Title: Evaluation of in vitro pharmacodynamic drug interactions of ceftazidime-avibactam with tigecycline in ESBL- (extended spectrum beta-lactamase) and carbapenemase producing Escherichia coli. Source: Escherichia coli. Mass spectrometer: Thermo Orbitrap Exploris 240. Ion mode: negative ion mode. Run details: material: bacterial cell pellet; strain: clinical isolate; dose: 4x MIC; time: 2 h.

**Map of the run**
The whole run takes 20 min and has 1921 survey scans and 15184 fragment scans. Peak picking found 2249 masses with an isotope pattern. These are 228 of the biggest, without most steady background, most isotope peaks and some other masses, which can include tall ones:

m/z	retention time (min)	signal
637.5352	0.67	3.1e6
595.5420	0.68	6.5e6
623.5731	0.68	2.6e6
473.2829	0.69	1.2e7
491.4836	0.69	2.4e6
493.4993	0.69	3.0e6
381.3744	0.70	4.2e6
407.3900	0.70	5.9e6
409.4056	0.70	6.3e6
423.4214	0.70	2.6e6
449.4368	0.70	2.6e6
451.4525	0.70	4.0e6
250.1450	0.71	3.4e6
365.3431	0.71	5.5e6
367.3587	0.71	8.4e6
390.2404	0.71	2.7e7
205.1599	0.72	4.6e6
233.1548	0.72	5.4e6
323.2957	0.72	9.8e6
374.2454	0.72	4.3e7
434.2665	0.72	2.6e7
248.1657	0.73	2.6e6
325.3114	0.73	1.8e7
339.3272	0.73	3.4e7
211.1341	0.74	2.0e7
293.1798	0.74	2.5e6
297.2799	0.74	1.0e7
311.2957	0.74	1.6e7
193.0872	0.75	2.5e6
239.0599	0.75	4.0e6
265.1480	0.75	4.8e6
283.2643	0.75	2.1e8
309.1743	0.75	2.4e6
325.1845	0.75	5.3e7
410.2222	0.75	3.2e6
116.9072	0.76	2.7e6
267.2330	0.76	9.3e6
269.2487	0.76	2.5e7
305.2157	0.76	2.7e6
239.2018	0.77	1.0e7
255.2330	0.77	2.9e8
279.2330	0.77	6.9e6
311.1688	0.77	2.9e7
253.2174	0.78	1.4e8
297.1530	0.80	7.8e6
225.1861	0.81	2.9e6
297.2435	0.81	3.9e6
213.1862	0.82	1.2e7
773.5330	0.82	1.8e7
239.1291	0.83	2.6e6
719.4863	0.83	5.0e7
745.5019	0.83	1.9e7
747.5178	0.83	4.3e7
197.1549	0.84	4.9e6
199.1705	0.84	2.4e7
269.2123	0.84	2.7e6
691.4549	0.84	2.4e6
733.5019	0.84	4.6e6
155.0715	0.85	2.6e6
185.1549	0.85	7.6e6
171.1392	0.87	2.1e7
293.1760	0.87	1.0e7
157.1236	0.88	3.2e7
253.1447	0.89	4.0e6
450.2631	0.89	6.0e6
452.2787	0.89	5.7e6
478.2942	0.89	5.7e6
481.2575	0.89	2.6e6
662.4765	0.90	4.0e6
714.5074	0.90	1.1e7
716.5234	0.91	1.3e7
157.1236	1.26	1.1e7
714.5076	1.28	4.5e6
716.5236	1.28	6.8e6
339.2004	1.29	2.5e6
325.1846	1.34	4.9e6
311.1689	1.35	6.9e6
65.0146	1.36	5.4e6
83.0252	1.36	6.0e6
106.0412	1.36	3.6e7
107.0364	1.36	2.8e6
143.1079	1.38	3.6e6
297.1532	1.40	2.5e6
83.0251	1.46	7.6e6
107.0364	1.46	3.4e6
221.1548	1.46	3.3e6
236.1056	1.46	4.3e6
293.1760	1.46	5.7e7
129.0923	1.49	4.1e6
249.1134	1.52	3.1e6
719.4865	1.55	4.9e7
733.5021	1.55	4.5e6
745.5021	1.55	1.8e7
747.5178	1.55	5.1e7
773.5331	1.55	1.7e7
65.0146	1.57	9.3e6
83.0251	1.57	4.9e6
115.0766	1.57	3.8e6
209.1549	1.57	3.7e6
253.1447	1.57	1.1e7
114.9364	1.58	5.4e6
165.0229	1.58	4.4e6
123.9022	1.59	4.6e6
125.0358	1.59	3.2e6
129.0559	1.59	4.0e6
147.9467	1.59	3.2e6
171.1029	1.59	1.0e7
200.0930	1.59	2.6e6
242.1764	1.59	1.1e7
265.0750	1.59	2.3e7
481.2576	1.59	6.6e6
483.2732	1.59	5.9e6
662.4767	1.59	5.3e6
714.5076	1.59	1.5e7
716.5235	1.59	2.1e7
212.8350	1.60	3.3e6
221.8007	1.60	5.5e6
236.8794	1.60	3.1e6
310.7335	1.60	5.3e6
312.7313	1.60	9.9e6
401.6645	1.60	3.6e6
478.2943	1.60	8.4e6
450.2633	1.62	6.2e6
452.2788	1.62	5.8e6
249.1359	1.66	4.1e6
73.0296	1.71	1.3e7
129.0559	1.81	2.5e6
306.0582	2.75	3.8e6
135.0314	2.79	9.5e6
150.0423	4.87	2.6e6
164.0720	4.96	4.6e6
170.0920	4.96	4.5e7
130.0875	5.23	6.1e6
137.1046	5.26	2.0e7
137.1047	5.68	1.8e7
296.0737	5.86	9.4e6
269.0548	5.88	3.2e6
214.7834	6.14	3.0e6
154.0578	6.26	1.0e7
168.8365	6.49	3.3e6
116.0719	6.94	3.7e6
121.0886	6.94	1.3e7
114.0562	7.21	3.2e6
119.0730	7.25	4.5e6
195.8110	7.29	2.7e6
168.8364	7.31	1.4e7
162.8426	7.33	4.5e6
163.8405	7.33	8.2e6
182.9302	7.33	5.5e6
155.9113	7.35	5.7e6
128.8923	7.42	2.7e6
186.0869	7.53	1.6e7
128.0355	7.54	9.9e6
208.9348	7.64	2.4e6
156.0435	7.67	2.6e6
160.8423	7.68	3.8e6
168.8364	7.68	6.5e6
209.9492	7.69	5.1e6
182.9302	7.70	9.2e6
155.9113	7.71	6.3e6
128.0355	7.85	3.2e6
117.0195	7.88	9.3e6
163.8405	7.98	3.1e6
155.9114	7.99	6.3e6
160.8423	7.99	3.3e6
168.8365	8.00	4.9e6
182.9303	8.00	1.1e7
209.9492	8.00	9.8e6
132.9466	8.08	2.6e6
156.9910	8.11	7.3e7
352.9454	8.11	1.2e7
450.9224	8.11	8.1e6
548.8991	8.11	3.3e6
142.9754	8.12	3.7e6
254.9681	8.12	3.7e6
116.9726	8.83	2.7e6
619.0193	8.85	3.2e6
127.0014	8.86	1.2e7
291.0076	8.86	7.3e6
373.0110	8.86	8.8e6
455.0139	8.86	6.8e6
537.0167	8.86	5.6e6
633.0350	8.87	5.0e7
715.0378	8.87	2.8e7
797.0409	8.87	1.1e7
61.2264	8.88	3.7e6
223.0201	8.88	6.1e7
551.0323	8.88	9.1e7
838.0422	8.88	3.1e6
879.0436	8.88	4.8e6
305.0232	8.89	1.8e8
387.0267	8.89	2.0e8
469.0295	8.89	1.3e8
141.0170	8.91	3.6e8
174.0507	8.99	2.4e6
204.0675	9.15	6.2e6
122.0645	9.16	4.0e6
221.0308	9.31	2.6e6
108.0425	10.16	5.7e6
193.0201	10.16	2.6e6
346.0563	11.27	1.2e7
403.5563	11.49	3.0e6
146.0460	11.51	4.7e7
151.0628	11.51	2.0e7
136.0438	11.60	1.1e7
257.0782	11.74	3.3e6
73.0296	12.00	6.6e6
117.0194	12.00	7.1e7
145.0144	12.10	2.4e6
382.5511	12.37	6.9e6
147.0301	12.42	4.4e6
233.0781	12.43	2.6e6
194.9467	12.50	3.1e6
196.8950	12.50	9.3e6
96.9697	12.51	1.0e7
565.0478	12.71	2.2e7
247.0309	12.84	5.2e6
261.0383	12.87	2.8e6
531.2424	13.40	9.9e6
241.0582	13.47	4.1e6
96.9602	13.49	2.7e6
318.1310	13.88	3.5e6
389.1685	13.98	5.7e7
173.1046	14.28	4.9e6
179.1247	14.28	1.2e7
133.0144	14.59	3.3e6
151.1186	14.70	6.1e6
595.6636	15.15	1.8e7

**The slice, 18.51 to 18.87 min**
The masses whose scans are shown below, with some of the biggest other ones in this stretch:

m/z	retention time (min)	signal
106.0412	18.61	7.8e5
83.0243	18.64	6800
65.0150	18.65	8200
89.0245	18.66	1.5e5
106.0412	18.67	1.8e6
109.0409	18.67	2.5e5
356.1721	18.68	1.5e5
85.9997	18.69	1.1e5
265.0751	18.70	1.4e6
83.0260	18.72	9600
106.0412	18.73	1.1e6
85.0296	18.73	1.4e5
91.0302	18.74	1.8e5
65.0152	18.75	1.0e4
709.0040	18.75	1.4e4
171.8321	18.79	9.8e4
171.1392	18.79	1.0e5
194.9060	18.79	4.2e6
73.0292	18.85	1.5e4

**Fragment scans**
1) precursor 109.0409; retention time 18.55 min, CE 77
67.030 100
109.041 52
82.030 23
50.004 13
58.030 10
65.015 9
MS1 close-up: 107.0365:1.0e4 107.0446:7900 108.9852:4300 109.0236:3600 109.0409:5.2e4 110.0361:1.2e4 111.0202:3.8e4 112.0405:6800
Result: Likely formula C5H6N2O ([M-H]-, ion C5H5N2O-).
Peak assignments:
  50.004 = C3N- (C2H5NO lost)
  65.015 = C3HN2- (C2H4O lost)
  67.030 = C3H3N2- (C2H2O lost)
  82.030 = C4H4NO- (HCN lost)
  109.041 = precursor
Possible structures for C5H6N2O [M-H]- (probability):
  N-[(Z)-2-cyanoethenyl]acetamide, CC(=O)NC=CC#N (31%)
  N-(1-cyanoethenyl)acetamide, C=C(C#N)NC(C)=O (12%)
  1-Acetylimidazole, CC(=O)n1ccnc1 (4%)
  something else (53%)

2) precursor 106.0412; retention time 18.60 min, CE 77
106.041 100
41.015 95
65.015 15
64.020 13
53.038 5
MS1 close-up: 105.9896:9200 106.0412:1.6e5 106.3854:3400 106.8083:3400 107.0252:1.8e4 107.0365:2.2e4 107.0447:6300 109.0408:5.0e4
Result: Likely formula C5H5N3 ([M-H]-, ion C5H4N3-).
Peak assignments:
  64.020 = C4H2N- (CH2N2 lost)
  65.015 = C3HN2- (C2H3N lost)
  106.041 = precursor
Possible structures for C5H5N3 [M-H]- (probability):
  5-ethynyl-1H-imidazol-2-amine, C#Cc1cnc(N)[nH]1 (10%)
  CC(CC#N)=NC#N (in silico) (4%)
  something else (86%)

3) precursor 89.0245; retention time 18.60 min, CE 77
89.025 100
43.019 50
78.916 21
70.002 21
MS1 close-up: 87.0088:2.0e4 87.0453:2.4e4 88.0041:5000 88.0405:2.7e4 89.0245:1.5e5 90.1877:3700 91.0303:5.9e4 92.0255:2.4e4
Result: The ion is C3H5O3-.
Peak assignments:
  43.019 = C2H3O- (CH2O2 lost)
  89.025 = precursor

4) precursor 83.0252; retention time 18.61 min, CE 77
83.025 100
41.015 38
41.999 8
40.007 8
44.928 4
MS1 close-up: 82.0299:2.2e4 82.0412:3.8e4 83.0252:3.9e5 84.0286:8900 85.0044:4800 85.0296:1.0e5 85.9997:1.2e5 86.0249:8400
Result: Likely formula C3H4N2O ([M-H]-, ion C3H3N2O-).
Peak assignments:
  41.999 = CNO- (C2H3N lost)
  83.025 = precursor
Possible structures for C3H4N2O [M-H]- (probability):
  N-cyanoacetamide, CC(=O)NC#N (30%)
  something else (70%)

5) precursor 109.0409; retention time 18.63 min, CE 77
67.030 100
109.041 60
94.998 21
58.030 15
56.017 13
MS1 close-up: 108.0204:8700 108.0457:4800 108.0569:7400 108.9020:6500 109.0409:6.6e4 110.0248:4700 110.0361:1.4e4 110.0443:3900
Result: Likely formula C5H6N2O ([M-H]-, ion C5H5N2O-).
Peak assignments:
  67.030 = C3H3N2- (C2H2O lost)
  109.041 = precursor
Possible structures for C5H6N2O [M-H]- (probability):
  1-Acetylimidazole, CC(=O)n1ccnc1 (36%)
  1-imidazol-1-ylethenol, C=C(O)n1ccnc1 (5%)
  1-(1H-imidazol-2-yl)ethenol, C=C(O)c1ncc[nH]1 (4%)
  something else (55%)

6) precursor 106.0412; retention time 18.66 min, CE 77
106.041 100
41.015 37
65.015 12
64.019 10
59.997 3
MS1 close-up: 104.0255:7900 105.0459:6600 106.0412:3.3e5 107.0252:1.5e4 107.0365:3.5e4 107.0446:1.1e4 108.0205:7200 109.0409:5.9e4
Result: The ion is C5H4N3-.
Peak assignments:
  64.019 = C4H2N- (CH2N2 lost)
  65.015 = C3HN2- (C2H3N lost)
  106.041 = precursor

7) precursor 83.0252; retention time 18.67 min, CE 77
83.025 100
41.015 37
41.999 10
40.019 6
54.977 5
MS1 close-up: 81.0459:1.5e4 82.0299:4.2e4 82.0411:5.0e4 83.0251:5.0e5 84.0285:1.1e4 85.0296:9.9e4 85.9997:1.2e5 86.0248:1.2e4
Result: Likely formula C3H4N2O ([M-H]-, ion C3H3N2O-).
Peak assignments:
  40.019 = C2H2N- (HNCO lost)
  41.999 = CNO- (C2H3N lost)
  83.025 = precursor
Possible structures for C3H4N2O [M-H]- (probability):
  N-cyanoacetamide, CC(=O)NC#N (30%)
  something else (70%)

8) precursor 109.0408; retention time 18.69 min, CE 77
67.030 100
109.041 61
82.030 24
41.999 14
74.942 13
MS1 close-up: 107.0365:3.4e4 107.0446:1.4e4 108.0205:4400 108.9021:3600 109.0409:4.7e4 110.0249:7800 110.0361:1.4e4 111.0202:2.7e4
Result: Likely formula C5H6N2O ([M-H]-, ion C5H5N2O-).
Peak assignments:
  41.999 = CNO- (C4H5N lost)
  67.030 = C3H3N2- (C2H2O lost)
  82.030 = C4H4NO- (HCN lost)
  109.041 = precursor
Possible structures for C5H6N2O [M-H]- (probability):
  N-(1-cyanoethenyl)acetamide, C=C(C#N)NC(C)=O (8%)
  1-(1H-pyrazol-4-yl)ethanone, CC(=O)c1cn[nH]c1 (8%)
  something else (84%)

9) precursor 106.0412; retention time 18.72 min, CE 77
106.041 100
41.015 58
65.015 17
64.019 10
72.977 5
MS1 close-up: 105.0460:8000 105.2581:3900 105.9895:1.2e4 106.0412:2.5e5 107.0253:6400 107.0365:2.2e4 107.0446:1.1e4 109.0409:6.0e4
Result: Likely formula C5H5N3 ([M-H]-, ion C5H4N3-).
Peak assignments:
  64.019 = C4H2N- (CH2N2 lost)
  65.015 = C3HN2- (C2H3N lost)
  106.041 = precursor
Possible structures for C5H5N3 [M-H]- (probability):
  5-ethynyl-1H-imidazol-2-amine, C#Cc1cnc(N)[nH]1 (10%)
  CC(CC#N)=NC#N (in silico) (4%)
  something else (86%)

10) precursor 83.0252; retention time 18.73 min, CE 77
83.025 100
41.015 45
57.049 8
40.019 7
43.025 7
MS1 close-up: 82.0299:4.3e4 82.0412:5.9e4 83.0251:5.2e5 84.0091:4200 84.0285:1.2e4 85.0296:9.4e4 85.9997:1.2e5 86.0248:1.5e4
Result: The ion is C3H3N2O-.
Peak assignments:
  40.019 = C2H2N- (HNCO lost)
  83.025 = precursor
Possible structures for C3H4N2O [M-H]- (probability):
  1,3-Dihydroimidazol-2-one, O=c1[nH]cc[nH]1 (28%)
  Cyanoacetamide, N#CCC(N)=O (4%)
  4-amino-1H-azet-2-one, NC1=CC(=O)N1 (4%)
  something else (64%)

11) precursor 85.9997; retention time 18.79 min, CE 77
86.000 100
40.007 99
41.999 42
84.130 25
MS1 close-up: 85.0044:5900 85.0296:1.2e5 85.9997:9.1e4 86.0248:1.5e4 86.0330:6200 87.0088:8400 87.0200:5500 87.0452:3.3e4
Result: The ion is CN3O2-.

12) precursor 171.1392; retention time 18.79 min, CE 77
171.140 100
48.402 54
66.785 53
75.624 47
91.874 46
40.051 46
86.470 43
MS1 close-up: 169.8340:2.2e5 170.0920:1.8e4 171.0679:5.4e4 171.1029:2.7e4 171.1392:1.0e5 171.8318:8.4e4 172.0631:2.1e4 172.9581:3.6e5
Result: The ion is C10H19O2-. This scan alone may not settle the call. Some main peaks are unassigned, so the spectrum may be mixed.

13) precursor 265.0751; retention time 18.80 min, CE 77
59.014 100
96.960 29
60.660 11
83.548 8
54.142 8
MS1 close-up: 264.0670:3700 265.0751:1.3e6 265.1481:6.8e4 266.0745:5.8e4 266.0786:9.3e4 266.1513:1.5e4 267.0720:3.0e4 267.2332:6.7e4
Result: The ion is C10H17O6S-. This scan alone may not settle the call.
Peak assignments:
  59.014 = C2H3O2-
  96.960 = HO4S- (C10H16O2 lost)

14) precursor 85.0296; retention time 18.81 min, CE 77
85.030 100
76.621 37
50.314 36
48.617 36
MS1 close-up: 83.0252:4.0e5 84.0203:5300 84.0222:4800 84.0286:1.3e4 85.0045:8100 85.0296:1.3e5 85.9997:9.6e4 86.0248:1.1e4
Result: The ion is C4H5O2-. This scan alone may not settle the call. Some main peaks are unassigned, so the spectrum may be mixed.

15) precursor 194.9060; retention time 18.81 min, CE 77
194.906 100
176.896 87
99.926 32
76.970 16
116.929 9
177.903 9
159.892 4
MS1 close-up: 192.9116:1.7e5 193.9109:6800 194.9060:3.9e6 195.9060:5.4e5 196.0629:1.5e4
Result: Likely inorganic or metal-containing ion.

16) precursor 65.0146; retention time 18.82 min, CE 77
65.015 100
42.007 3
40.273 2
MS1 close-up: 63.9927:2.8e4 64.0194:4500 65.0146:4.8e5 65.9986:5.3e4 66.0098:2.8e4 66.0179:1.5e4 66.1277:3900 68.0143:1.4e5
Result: Ion formula probably C3HN2-. This scan alone may not settle the call.

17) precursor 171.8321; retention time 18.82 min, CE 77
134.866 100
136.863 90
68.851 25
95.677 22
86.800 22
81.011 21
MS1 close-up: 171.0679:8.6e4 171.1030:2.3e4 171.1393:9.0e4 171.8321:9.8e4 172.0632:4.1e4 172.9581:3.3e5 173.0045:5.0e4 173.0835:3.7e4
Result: Likely inorganic or metal-containing ion. This scan alone may not settle the call.

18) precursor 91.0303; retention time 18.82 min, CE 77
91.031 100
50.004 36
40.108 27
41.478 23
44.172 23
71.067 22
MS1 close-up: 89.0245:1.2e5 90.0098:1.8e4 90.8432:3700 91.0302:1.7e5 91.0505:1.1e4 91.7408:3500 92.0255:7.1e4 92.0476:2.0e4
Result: The ion is C5H3N2-. This scan alone may not settle the call.

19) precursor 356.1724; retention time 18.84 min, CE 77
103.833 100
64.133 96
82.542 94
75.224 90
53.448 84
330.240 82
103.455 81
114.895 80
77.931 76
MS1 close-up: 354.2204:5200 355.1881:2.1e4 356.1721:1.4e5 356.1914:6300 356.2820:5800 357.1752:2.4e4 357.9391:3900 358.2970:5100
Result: Ion formula probably C17H26NO7-. This scan alone may not settle the call. Some main peaks are unassigned, so the spectrum may be mixed.

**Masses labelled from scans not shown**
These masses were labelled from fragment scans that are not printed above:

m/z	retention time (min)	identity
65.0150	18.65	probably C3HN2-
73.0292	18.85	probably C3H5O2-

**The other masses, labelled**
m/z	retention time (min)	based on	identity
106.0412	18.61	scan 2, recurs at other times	probably C5H5N3 [M-H]- (perhaps background, or a peak's tail)
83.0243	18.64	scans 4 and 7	probably C3H4N2O [M-H]-
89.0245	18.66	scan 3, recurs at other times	C3H5O3- (perhaps background, or a peak's tail)
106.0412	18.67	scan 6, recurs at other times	C5H4N3- (perhaps background, or a peak's tail)
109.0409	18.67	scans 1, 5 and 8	probably C5H6N2O [M-H]-
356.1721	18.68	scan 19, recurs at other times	tentatively C17H26NO7- (the spectrum may be mixed) (perhaps background, or a peak's tail)
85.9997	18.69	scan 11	probably CN3O2-
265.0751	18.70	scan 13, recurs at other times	probably C10H17O6S- (perhaps background, or a peak's tail)
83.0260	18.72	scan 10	C3H3N2O-
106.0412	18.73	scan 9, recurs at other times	probably C5H5N3 [M-H]- (perhaps background, or a peak's tail)
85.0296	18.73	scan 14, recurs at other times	probably C4H5O2- (the spectrum may be mixed) (perhaps background, or a peak's tail)
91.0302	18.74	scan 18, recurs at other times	probably C5H3N2- (perhaps background, or a peak's tail)
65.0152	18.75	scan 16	tentatively C3HN2-
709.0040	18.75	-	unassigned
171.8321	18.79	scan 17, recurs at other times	probably an inorganic or metal-containing ion (perhaps background, or a peak's tail)
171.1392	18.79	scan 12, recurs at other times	probably C10H19O2- (the spectrum may be mixed) (perhaps background, or a peak's tail)
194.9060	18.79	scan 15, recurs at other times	probably an inorganic or metal-containing ion (perhaps background, or a peak's tail)